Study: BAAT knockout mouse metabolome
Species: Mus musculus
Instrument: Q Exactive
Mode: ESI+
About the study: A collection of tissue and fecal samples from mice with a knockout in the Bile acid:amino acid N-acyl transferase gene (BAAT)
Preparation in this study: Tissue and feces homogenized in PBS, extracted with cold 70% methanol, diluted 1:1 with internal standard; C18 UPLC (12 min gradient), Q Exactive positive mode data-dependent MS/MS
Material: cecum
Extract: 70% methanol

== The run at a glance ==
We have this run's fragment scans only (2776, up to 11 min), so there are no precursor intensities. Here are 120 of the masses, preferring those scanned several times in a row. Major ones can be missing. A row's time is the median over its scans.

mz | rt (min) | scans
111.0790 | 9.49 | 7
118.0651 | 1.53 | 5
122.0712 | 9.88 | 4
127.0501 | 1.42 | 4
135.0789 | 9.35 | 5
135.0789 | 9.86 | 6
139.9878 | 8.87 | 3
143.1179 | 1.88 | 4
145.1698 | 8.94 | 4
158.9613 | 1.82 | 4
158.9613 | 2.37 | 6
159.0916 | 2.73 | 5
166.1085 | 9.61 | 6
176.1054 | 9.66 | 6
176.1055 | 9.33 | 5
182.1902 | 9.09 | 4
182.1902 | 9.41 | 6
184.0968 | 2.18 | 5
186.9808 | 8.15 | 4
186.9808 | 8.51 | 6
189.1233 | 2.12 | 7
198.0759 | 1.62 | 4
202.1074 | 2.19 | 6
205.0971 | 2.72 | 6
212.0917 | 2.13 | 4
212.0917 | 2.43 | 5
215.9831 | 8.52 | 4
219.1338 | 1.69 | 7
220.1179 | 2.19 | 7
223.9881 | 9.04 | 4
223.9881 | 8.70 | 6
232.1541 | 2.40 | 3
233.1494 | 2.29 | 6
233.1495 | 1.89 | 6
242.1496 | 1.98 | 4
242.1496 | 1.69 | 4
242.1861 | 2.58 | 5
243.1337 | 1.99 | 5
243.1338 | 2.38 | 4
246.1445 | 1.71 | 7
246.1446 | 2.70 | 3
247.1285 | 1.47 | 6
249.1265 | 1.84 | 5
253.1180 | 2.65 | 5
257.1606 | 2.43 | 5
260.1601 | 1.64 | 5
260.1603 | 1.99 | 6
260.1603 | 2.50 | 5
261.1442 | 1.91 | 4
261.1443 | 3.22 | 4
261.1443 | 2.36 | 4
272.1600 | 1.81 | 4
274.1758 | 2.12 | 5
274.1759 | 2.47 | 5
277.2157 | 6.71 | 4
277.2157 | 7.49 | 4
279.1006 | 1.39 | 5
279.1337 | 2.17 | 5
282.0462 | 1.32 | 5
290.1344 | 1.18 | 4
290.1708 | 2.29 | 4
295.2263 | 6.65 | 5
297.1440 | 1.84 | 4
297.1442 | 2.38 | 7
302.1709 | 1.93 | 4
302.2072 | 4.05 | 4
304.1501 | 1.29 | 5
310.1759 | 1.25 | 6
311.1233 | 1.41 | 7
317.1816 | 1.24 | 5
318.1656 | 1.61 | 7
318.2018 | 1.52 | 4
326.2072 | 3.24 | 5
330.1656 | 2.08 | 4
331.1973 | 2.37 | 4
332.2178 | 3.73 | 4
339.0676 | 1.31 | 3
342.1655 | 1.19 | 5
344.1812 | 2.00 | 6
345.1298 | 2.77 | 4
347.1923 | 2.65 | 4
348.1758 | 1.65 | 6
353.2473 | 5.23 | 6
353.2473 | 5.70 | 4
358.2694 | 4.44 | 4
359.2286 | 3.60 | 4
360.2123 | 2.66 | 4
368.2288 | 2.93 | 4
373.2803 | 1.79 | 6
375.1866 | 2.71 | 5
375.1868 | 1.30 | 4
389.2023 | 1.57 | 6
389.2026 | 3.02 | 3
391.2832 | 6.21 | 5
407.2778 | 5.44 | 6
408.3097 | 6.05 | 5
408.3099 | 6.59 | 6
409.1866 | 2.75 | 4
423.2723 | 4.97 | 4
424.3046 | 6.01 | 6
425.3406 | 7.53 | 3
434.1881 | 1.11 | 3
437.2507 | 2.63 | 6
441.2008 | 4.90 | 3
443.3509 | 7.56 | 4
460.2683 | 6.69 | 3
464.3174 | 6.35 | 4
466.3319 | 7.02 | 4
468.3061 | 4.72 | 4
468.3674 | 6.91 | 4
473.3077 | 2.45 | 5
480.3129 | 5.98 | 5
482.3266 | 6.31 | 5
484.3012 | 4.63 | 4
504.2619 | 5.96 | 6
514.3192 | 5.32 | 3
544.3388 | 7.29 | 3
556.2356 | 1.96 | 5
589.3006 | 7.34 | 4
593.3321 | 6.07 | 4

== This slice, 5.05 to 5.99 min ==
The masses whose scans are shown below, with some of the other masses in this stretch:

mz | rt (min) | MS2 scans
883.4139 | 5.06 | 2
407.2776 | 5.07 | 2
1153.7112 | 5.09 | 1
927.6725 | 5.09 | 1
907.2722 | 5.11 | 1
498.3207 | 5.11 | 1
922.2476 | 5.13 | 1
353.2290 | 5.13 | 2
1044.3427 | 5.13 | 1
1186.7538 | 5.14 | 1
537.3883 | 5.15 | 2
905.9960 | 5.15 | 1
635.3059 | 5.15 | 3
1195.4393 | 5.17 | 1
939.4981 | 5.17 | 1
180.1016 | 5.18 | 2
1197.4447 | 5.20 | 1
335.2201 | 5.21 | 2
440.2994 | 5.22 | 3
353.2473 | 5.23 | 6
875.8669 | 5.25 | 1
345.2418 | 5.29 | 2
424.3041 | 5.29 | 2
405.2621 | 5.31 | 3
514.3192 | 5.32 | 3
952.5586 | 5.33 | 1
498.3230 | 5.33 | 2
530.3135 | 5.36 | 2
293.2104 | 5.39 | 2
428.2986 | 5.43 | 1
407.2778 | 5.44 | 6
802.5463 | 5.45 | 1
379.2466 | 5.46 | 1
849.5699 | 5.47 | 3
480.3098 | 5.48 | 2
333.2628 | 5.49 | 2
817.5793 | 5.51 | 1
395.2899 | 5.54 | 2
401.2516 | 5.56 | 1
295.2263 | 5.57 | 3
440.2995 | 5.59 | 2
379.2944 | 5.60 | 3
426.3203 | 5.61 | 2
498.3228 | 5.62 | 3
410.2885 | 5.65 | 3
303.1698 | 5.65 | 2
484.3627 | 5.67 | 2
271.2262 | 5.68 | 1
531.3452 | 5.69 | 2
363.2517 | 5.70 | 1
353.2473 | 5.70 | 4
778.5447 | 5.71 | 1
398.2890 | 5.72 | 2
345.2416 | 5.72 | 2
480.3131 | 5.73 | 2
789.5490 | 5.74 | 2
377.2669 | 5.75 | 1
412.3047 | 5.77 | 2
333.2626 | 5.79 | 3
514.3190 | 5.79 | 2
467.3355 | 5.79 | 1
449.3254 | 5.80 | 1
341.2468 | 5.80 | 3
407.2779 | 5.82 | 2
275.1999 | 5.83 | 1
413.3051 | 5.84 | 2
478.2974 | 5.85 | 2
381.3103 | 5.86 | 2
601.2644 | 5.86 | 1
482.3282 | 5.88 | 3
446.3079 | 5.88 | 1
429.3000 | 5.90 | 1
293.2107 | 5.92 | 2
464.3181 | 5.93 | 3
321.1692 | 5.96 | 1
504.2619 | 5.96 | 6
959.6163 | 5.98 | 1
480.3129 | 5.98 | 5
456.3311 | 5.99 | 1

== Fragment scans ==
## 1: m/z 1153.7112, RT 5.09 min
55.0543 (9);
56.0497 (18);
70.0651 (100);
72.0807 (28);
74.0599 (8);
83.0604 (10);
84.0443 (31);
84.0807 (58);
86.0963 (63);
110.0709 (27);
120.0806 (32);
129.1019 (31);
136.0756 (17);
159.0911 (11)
Small ions: 159.0911 C10H11N2+, 136.0756 C8H10NO+, 129.1019 C6H13N2O+, 120.0806 C8H10N+, 110.0709 C5H8N3+, 86.0963 C5H12N+, 84.0807 C5H10N+, 84.0443 C4H6NO+, 83.0604 C4H7N2+, 74.0599 C3H8NO+, 72.0807 C4H10N+, 70.0651 C4H8N+, 56.0497 C3H6N+, 55.0543 C4H7+. Formula: undetermined. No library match.

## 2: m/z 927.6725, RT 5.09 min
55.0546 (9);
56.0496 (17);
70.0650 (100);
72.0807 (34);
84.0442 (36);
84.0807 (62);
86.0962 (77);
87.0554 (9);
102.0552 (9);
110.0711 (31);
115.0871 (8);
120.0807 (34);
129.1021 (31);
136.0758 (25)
Small ions: 136.0758 C8H10NO+, 129.1021 C6H13N2O+, 120.0807 C8H10N+, 115.0871 C5H11N2O+, 110.0711 C5H8N3+, 102.0552 C4H8NO2+, 87.0554 C3H7N2O+, 86.0962 C5H12N+, 84.0807 C5H10N+, 84.0442 C4H6NO+, 72.0807 C4H10N+, 70.0650 C4H8N+, 56.0496 C3H6N+, 55.0546 C4H7+. Formula: undetermined. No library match.

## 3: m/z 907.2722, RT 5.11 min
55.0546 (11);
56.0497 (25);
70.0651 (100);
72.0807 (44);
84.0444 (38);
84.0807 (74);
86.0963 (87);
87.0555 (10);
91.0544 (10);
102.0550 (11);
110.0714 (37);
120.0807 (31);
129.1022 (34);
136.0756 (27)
Small ions: 136.0756 C8H10NO+, 129.1022 C6H13N2O+, 120.0807 C8H10N+, 110.0714 C5H8N3+, 102.0550 C4H8NO2+, 91.0544 C7H7+, 87.0555 C3H7N2O+, 86.0963 C5H12N+, 84.0807 C5H10N+, 84.0444 C4H6NO+, 72.0807 C4H10N+, 70.0651 C4H8N+, 56.0497 C3H6N+, 55.0546 C4H7+. Formula: undetermined. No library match.

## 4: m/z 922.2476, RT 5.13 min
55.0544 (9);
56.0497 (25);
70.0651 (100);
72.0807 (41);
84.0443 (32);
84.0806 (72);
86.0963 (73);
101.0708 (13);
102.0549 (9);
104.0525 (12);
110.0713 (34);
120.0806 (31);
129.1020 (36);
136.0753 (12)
Small ions: 136.0753 C8H10NO+, 129.1020 C6H13N2O+, 120.0806 C8H10N+, 110.0713 C5H8N3+, 102.0549 C4H8NO2+, 101.0708 C4H9N2O+, 86.0963 C5H12N+, 84.0806 C5H10N+, 84.0443 C4H6NO+, 72.0807 C4H10N+, 70.0651 C4H8N+, 56.0497 C3H6N+, 55.0544 C4H7+. Formula: undetermined. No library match.

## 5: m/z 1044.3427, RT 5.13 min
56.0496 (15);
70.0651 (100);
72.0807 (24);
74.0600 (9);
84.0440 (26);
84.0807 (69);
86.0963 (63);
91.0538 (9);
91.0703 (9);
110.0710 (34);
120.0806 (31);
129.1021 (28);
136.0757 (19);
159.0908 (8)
Small ions: 159.0908 C10H11N2+, 136.0757 C8H10NO+, 129.1021 C6H13N2O+, 120.0806 C8H10N+, 110.0710 C5H8N3+, 91.0538 C7H7+, 86.0963 C5H12N+, 84.0807 C5H10N+, 84.0440 C4H6NO+, 74.0600 C3H8NO+, 72.0807 C4H10N+, 70.0651 C4H8N+, 56.0496 C3H6N+. Formula: undetermined. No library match.

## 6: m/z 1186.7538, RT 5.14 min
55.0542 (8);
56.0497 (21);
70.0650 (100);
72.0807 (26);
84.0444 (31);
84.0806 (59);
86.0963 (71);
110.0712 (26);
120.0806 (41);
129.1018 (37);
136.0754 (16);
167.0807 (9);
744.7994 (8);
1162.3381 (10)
Small ions: 136.0754 C8H10NO+, 120.0806 C8H10N+, 110.0712 C5H8N3+, 86.0963 C5H12N+, 84.0806 C5H10N+, 84.0444 C4H6NO+, 72.0807 C4H10N+, 70.0650 C4H8N+, 56.0497 C3H6N+, 55.0542 C4H7+. Formula: undetermined. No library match.

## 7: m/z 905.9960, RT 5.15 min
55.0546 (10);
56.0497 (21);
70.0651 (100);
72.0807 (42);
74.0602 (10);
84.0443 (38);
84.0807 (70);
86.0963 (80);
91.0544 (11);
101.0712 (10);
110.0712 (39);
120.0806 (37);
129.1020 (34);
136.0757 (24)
Small ions: 136.0757 C8H10NO+, 129.1020 C6H13N2O+, 120.0806 C8H10N+, 110.0712 C5H8N3+, 101.0712 C4H9N2O+, 91.0544 C7H7+, 86.0963 C5H12N+, 84.0807 C5H10N+, 84.0443 C4H6NO+, 74.0602 C3H8NO+, 72.0807 C4H10N+, 70.0651 C4H8N+, 56.0497 C3H6N+, 55.0546 C4H7+. Formula: undetermined. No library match.

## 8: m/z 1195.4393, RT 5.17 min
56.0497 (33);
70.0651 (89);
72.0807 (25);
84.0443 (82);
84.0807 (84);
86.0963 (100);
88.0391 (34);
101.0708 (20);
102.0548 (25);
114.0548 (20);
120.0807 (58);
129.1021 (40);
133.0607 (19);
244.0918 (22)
Small ions: 129.1021 C6H13N2O+, 120.0807 C8H10N+, 114.0548 C5H8NO2+, 102.0548 C4H8NO2+, 101.0708 C4H9N2O+, 88.0391 C3H6NO2+, 86.0963 C5H12N+, 84.0807 C5H10N+, 84.0443 C4H6NO+, 72.0807 C4H10N+, 70.0651 C4H8N+, 56.0497 C3H6N+. Formula: undetermined. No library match.

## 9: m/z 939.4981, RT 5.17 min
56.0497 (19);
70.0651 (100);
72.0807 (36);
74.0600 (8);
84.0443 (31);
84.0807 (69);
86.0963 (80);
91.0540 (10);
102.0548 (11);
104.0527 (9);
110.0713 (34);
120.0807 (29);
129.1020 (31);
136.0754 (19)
Small ions: 136.0754 C8H10NO+, 129.1020 C6H13N2O+, 120.0807 C8H10N+, 110.0713 C5H8N3+, 102.0548 C4H8NO2+, 91.0540 C7H7+, 86.0963 C5H12N+, 84.0807 C5H10N+, 84.0443 C4H6NO+, 74.0600 C3H8NO+, 72.0807 C4H10N+, 70.0651 C4H8N+, 56.0497 C3H6N+. Formula: undetermined. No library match.

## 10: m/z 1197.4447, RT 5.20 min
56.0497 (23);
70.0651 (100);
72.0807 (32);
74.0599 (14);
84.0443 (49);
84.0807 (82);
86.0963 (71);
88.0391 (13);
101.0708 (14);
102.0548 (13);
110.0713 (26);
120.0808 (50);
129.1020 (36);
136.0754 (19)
Small ions: 136.0754 C8H10NO+, 129.1020 C6H13N2O+, 120.0808 C8H10N+, 110.0713 C5H8N3+, 102.0548 C4H8NO2+, 101.0708 C4H9N2O+, 88.0391 C3H6NO2+, 86.0963 C5H12N+, 84.0807 C5H10N+, 84.0443 C4H6NO+, 74.0599 C3H8NO+, 72.0807 C4H10N+, 70.0651 C4H8N+, 56.0497 C3H6N+. Formula: undetermined. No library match.

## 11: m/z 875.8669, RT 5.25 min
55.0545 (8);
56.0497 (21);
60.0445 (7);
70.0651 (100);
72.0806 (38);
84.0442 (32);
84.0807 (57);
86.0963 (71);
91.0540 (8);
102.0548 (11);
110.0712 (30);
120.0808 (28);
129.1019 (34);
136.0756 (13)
Small ions: 136.0756 C8H10NO+, 129.1019 C6H13N2O+, 120.0808 C8H10N+, 110.0712 C5H8N3+, 102.0548 C4H8NO2+, 91.0540 C7H7+, 86.0963 C5H12N+, 84.0807 C5H10N+, 84.0442 C4H6NO+, 72.0806 C4H10N+, 70.0651 C4H8N+, 60.0445 C2H6NO+, 56.0497 C3H6N+, 55.0545 C4H7+. Formula: undetermined. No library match.

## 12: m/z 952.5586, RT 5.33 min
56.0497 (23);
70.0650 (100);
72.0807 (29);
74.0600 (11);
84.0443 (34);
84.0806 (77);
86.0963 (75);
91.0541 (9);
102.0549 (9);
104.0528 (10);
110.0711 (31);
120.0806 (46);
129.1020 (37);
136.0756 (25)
Small ions: 136.0756 C8H10NO+, 129.1020 C6H13N2O+, 120.0806 C8H10N+, 110.0711 C5H8N3+, 102.0549 C4H8NO2+, 91.0541 C7H7+, 86.0963 C5H12N+, 84.0806 C5H10N+, 84.0443 C4H6NO+, 74.0600 C3H8NO+, 72.0807 C4H10N+, 70.0650 C4H8N+, 56.0497 C3H6N+. Formula: undetermined. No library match.

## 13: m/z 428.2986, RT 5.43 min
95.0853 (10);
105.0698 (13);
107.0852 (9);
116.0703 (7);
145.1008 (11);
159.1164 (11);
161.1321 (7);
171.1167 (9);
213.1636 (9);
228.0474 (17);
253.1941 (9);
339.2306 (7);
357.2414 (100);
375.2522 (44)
C23H42NO6+; most likely C23H38O6 as [M+NH4]+. No structure assigned. Confidence 0.82. Likely class: Steroids and steroid derivatives.
Chance of each structure for C23H38O6 [M+NH4]+:
- CC(C(O)C(=O)O)C1CCC2C3C(O)CC4CC(O)CCC4(C)C3CC(O)C12C (in silico): 0.10
- CC12CCC3C(C(O)CC4CC(O)CCC43C)C1CCC2CCC(O)(O)C(=O)O: 0.03
- not listed: 0.87
Peak formulas, by exact mass:
- 95.0853 = C7H11+
- 105.0698 = C8H9+
- 107.0852 = C8H11+
- 145.1008 = C11H13+
- 159.1164 = C12H15+
- 161.1321 = C12H17+
- 171.1167 = C13H15+
- 213.1636 = C16H21+
- 339.2306 = C23H31O2+
- 357.2414 = C23H33O3+
- 375.2522 = C23H35O4+ loss of 2 H2O + NH3

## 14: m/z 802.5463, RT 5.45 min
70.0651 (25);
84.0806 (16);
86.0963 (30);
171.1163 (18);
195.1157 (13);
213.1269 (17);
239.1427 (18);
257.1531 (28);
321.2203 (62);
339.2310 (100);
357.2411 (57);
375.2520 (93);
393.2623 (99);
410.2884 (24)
C46H76NO10+; most likely C23H36O5 as [2M+NH4]+. No structure assigned. Another ion of the same compound would help confirm this. Confidence 0.82.
Peak formulas, by exact mass:
- 70.0651 = C4H8N+
- 84.0806 = C5H10N+
- 86.0963 = C5H12N+
- 171.1163 = C13H15+
- 195.1157 = C15H15+
- 213.1269 = C15H17O+
- 239.1427 = C17H19O+
- 257.1531 = C17H21O2+
- 321.2203 = C23H29O+
- 339.2310 = C23H31O2+
- 357.2411 = C23H33O3+
- 375.2520 = C23H35O4+
- 393.2623 = C23H37O5+
- 410.2884 = C23H40NO5+

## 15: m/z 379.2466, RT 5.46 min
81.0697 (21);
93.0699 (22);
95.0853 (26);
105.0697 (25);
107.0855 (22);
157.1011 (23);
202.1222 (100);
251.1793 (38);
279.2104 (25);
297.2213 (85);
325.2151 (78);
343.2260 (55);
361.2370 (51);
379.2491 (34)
Mass differences fit H2O to 361.2370, 2 H2O to 343.2260, 3 H2O to 325.2151. Small ions: 157.1011 C12H13+, 107.0855 C8H11+, 105.0697 C8H9+, 95.0853 C7H11+, 93.0699 C7H9+, 81.0697 C6H9+. Formula: undetermined. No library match.

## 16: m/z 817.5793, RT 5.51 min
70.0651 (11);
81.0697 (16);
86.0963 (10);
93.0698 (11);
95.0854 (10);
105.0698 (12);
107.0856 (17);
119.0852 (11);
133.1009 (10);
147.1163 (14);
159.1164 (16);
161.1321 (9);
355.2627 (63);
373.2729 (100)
Small ions: 161.1321 C12H17+, 159.1164 C12H15+, 147.1163 C11H15+, 133.1009 C10H13+, 119.0852 C9H11+, 107.0856 C8H11+, 105.0698 C8H9+, 95.0854 C7H11+, 93.0698 C7H9+, 86.0963 C5H12N+, 81.0697 C6H9+, 70.0651 C4H8N+. Formula: undetermined. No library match.

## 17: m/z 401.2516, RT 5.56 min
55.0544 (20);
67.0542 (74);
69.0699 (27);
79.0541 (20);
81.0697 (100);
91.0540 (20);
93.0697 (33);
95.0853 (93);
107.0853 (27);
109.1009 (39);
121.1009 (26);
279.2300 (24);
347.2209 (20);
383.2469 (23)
C21H37O7+; most likely C21H36O7 as [M+H]+. No structure assigned. Confidence 0.73.
Peak formulas, by exact mass:
- 55.0544 = C4H7+
- 67.0542 = C5H7+
- 69.0699 = C5H9+
- 79.0541 = C6H7+
- 81.0697 = C6H9+
- 91.0540 = C7H7+
- 93.0697 = C7H9+
- 95.0853 = C7H11+
- 107.0853 = C8H11+
- 109.1009 = C8H13+
- 121.1009 = C9H13+
- 347.2209 = C21H31O4+ loss of 3 H2O

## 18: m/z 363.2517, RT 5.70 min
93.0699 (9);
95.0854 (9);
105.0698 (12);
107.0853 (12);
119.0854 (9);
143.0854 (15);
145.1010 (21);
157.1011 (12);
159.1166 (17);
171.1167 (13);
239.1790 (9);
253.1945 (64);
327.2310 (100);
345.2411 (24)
The ion is C22H35O4+. Confidence 0.99. Likely class: Steroids and steroid derivatives.
Peak formulas, by exact mass:
- 93.0699 = C7H9+
- 95.0854 = C7H11+
- 105.0698 = C8H9+
- 107.0853 = C8H11+
- 119.0854 = C9H11+
- 143.0854 = C11H11+
- 145.1010 = C11H13+
- 157.1011 = C12H13+
- 159.1166 = C12H15+
- 171.1167 = C13H15+
- 253.1945 = C19H25+
- 327.2310 = C22H31O2+ loss of 2 H2O
- 345.2411 = C22H33O3+ loss of H2O

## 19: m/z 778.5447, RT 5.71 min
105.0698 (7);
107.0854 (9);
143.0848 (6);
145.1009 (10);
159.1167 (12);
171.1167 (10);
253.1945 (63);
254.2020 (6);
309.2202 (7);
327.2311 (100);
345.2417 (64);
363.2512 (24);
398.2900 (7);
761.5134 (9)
C44H76NO10+; most likely C22H36O5 as [2M+NH4]+. No structure assigned. Confidence 0.90. Likely class: Steroids and steroid derivatives. Another ion of the same compound would help confirm this.
Peak formulas, by exact mass:
- 105.0698 = C8H9+
- 107.0854 = C8H11+
- 143.0848 = C11H11+
- 145.1009 = C11H13+
- 159.1167 = C12H15+
- 171.1167 = C13H15+
- 253.1945 = C19H25+
- 309.2202 = C22H29O+
- 327.2311 = C22H31O2+
- 345.2417 = C22H33O3+
- 363.2512 = C22H35O4+
- 398.2900 = C22H40NO5+

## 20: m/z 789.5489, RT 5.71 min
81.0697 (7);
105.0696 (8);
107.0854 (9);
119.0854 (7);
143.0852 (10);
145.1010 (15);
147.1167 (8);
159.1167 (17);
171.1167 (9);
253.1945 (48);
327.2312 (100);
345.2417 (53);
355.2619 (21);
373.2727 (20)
The ion is C46H77O10+. A better scan would help confirm this. Confidence 0.91.
Peak formulas, by exact mass:
- 81.0697 = C6H9+
- 105.0696 = C8H9+
- 107.0854 = C8H11+
- 119.0854 = C9H11+
- 143.0852 = C11H11+
- 145.1010 = C11H13+
- 147.1167 = C11H15+
- 159.1167 = C12H15+
- 171.1167 = C13H15+
- 253.1945 = C19H25+
- 327.2312 = C22H31O2+
- 345.2417 = C22H33O3+
- 355.2619 = C24H35O2+
- 373.2727 = C24H37O3+

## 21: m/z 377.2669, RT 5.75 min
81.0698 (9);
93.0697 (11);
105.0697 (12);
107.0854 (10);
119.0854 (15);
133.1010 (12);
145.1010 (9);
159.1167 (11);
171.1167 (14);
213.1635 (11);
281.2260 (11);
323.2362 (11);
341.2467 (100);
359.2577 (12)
The ion is C23H37O4+. Confidence 1.00. Likely class: Steroids and steroid derivatives.
Peak formulas, by exact mass:
- 81.0698 = C6H9+
- 93.0697 = C7H9+
- 105.0697 = C8H9+
- 107.0854 = C8H11+
- 119.0854 = C9H11+
- 133.1010 = C10H13+
- 145.1010 = C11H13+
- 159.1167 = C12H15+
- 171.1167 = C13H15+
- 213.1635 = C16H21+
- 281.2260 = C21H29+
- 323.2362 = C23H31O+ loss of 3 H2O
- 341.2467 = C23H33O2+ loss of 2 H2O
- 359.2577 = C23H35O3+ loss of H2O

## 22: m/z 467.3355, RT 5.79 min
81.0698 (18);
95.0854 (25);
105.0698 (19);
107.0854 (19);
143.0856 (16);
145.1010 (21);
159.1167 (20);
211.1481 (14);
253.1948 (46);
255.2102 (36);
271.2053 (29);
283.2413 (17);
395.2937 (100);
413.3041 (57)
C27H47O6+; most likely C27H46O6 as [M+H]+. No structure assigned. Confidence 0.98. Likely class: Steroids and steroid derivatives.
Chance of each structure for C27H46O6 [M+H]+:
- CC(CCC(O)C(C)C1C(O)CC2C3C(O)CC4CC(O)CCC4(C)C3CCC21C)C(=O)O: 0.23
- CC(CCC(O)C(C)C1CCC2C3C(O)CC4CC(O)CCC4(C)C3CC(O)C12C)C(=O)O: 0.13
- CC(CCC(O)C(C)C1CC(O)C2C3C(O)CC4CC(O)CCC4(C)C3CCC12C)C(=O)O: 0.05
- not listed: 0.59
Peak formulas, by exact mass:
- 81.0698 = C6H9+
- 95.0854 = C7H11+
- 105.0698 = C8H9+
- 107.0854 = C8H11+
- 143.0856 = C11H11+
- 145.1010 = C11H13+
- 159.1167 = C12H15+
- 211.1481 = C16H19+
- 253.1948 = C19H25+
- 255.2102 = C19H27+
- 395.2937 = C27H39O2+
- 413.3041 = C27H41O3+ loss of 3 H2O

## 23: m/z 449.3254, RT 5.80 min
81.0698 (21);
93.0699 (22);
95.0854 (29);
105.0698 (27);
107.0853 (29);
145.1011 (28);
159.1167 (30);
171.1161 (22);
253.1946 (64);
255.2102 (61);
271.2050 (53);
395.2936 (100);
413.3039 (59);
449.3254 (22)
Comes out with scan 22, and the two masses fit one molecule, C27H46O6, as [M+H]+ there and [M+H-H2O]+ here. So this ion is probably C27H45O5+.
Peak formulas, by exact mass:
- 81.0698 = C6H9+
- 93.0699 = C7H9+
- 95.0854 = C7H11+
- 105.0698 = C8H9+
- 107.0853 = C8H11+
- 145.1011 = C11H13+
- 159.1167 = C12H15+
- 171.1161 = C13H15+
- 271.2050 = C19H27O+
- 395.2936 = C27H39O2+ loss of 3 H2O
- 413.3039 = C27H41O3+ loss of 2 H2O
- 449.3254 = C27H45O5+ precursor

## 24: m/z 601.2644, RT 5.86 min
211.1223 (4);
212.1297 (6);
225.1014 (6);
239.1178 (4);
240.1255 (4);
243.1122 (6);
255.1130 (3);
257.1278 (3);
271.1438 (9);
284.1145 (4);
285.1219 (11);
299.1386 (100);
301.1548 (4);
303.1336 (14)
The ion is C33H37N4O7+. Confidence 0.95. Likely class: Tetrapyrroles and derivatives.
Peak formulas, by exact mass:
- 225.1014 = C14H13N2O+
- 243.1122 = C14H15N2O2+
- 271.1438 = C16H19N2O2+
- 285.1219 = C16H17N2O3+
- 299.1386 = C17H19N2O3+
- 303.1336 = C16H19N2O4+

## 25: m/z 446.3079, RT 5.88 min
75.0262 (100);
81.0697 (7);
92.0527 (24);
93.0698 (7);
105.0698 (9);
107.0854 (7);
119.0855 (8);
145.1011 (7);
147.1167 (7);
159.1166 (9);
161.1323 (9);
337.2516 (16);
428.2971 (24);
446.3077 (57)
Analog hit: Met-bMCA | CSCCC(NC(=O)CCC(C)C1CCC2C3C(O)C(O)C4CC(O)CCC4(C)C3CCC12C)C(=O)O | [M+H-2H2O]+ | delta -58.0055 | -C2H2O2. Ion formula C27H44NO2S+. The link is tentative.
Peak formulas, by exact mass:
- 75.0262 = C3H7S+
- 81.0697 = C6H9+
- 92.0527 = C3H10NS+
- 105.0698 = C8H9+
- 107.0854 = C8H11+
- 119.0855 = C9H11+
- 145.1011 = C11H13+
- 147.1167 = C11H15+
- 159.1166 = C12H15+
- 161.1323 = C12H17+
- 337.2516 = C24H33O+
- 428.2971 = C27H42NOS+ loss of H2O
- 446.3077 = C27H44NO2S+ precursor

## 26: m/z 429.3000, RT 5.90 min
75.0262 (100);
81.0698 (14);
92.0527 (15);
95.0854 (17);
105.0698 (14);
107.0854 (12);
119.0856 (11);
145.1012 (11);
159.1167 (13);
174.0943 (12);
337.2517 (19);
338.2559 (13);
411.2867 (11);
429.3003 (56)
The ion is C27H41O4+. A better scan would help confirm this.

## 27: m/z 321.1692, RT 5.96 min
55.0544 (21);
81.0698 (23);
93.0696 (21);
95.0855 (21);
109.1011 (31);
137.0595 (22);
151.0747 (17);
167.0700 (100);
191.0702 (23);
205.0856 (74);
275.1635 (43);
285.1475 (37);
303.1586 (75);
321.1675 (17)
The ion is C18H25O5+. Confidence 0.93.
Peak formulas, by exact mass:
- 55.0544 = C4H7+
- 81.0698 = C6H9+
- 93.0696 = C7H9+
- 95.0855 = C7H11+
- 109.1011 = C8H13+
- 137.0595 = C8H9O2+
- 151.0747 = C9H11O2+
- 167.0700 = C9H11O3+
- 191.0702 = C11H11O3+
- 205.0856 = C12H13O3+
- 275.1635 = C17H23O3+ loss of CH2O2
- 285.1475 = C18H21O3+ loss of 2 H2O
- 303.1586 = C18H23O4+ loss of H2O
- 321.1675 = C18H25O5+ precursor

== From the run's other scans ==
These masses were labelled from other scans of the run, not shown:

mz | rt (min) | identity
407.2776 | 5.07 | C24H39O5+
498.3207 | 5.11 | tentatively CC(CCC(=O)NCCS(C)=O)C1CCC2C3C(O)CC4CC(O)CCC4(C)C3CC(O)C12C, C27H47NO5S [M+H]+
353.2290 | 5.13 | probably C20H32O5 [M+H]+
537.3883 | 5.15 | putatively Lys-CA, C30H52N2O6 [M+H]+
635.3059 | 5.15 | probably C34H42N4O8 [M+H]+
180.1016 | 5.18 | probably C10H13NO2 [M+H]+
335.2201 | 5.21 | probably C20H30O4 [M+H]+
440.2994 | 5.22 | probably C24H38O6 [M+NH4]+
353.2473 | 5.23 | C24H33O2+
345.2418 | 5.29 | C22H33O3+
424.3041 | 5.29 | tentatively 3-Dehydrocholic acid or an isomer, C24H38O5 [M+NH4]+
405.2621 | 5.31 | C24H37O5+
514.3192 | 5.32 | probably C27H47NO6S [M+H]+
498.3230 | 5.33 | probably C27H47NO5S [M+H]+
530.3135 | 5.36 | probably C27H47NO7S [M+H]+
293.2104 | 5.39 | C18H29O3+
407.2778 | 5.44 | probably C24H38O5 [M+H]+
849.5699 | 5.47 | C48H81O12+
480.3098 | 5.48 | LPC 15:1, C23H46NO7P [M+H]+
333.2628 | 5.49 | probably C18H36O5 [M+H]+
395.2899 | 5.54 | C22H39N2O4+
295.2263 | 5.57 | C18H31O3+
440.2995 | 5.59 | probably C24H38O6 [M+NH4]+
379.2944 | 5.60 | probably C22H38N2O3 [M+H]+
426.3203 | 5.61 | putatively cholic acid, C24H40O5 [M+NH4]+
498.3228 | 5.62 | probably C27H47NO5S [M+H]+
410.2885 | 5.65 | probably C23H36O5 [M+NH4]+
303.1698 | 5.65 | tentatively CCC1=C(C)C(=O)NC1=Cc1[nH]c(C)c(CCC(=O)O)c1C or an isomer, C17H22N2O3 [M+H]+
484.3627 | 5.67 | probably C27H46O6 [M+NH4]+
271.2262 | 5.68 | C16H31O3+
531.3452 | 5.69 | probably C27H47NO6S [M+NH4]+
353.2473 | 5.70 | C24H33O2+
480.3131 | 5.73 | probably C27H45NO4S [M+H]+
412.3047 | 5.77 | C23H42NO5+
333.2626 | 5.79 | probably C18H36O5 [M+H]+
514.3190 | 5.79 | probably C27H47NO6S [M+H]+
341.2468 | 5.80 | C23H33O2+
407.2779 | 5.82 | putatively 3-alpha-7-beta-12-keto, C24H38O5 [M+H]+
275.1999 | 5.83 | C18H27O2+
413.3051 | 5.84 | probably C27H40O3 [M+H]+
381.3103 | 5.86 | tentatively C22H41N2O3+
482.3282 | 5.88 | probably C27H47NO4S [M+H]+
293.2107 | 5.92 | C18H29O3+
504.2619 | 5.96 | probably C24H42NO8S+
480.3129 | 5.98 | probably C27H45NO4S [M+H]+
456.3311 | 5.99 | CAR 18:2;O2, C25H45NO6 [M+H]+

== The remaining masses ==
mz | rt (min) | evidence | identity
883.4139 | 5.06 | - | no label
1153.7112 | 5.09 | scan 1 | no label
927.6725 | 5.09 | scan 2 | no label
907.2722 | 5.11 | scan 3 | no label
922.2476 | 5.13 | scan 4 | no label
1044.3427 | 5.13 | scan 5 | no label
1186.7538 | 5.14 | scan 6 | no label
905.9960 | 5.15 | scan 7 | no label
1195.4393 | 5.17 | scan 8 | no label
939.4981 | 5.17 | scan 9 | no label
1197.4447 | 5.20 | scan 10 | no label
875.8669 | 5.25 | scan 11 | no label
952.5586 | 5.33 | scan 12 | no label
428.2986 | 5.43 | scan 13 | probably C23H38O6 [M+NH4]+
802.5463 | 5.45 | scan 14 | probably C23H36O5 [2M+NH4]+
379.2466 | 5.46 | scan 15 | no label
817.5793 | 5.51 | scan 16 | no label
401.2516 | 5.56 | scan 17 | probably C21H36O7 [M+H]+
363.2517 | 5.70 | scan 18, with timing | probably [M+H-H2O]+ of the molecule that gives 778.5447 (C22H36O5)
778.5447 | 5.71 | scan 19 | probably C22H36O5 [2M+NH4]+
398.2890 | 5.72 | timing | probably [M+NH4]+ of the molecule that gives 778.5447 (C22H36O5)
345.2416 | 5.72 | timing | probably [M+H-2H2O]+ of the molecule that gives 778.5447 (C22H36O5)
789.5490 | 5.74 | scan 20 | probably C46H77O10+
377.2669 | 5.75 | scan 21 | C23H37O4+
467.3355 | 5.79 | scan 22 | probably C27H46O6 [M+H]+
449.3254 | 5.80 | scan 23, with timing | probably [M+H-H2O]+ of the molecule that gives 467.3355 (C27H46O6)
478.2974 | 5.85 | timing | probably [M+H-2H2O]+ of the molecule that gives 514.3190 (C27H47NO6S)
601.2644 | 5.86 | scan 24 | C33H37N4O7+
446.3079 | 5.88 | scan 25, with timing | probably [M+H-2H2O]+ of the molecule that gives 482.3282 (C27H47NO4S)
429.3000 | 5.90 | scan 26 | probably C27H41O4+
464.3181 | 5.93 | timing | probably [M+H-H2O]+ of the molecule that gives 482.3282 (C27H47NO4S)
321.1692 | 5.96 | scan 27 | C18H25O5+
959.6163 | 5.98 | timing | probably [2M+H]+ of the molecule that gives 480.3129 (C27H45NO4S)

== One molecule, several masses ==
- At 5.71 min, 4 masses probably come from one molecule, C22H36O5: 778.5447 [2M+NH4]+, 398.2890 [M+NH4]+, 363.2517 [M+H-H2O]+ and 345.2416 [M+H-2H2O]+.
- At 5.79 min, 2 masses probably come from one molecule, C27H47NO6S: 514.3190 [M+H]+ and 478.2974 [M+H-2H2O]+.
- At 5.79 min, 2 masses probably come from one molecule, C27H46O6: 467.3355 [M+H]+ and 449.3254 [M+H-H2O]+.
- At 5.88 min, 3 masses probably come from one molecule, C27H47NO4S: 482.3282 [M+H]+, 464.3181 [M+H-H2O]+ and 446.3079 [M+H-2H2O]+.
- At 5.98 min, 2 masses probably come from one molecule, C27H45NO4S: 480.3129 [M+H]+ and 959.6163 [2M+H]+.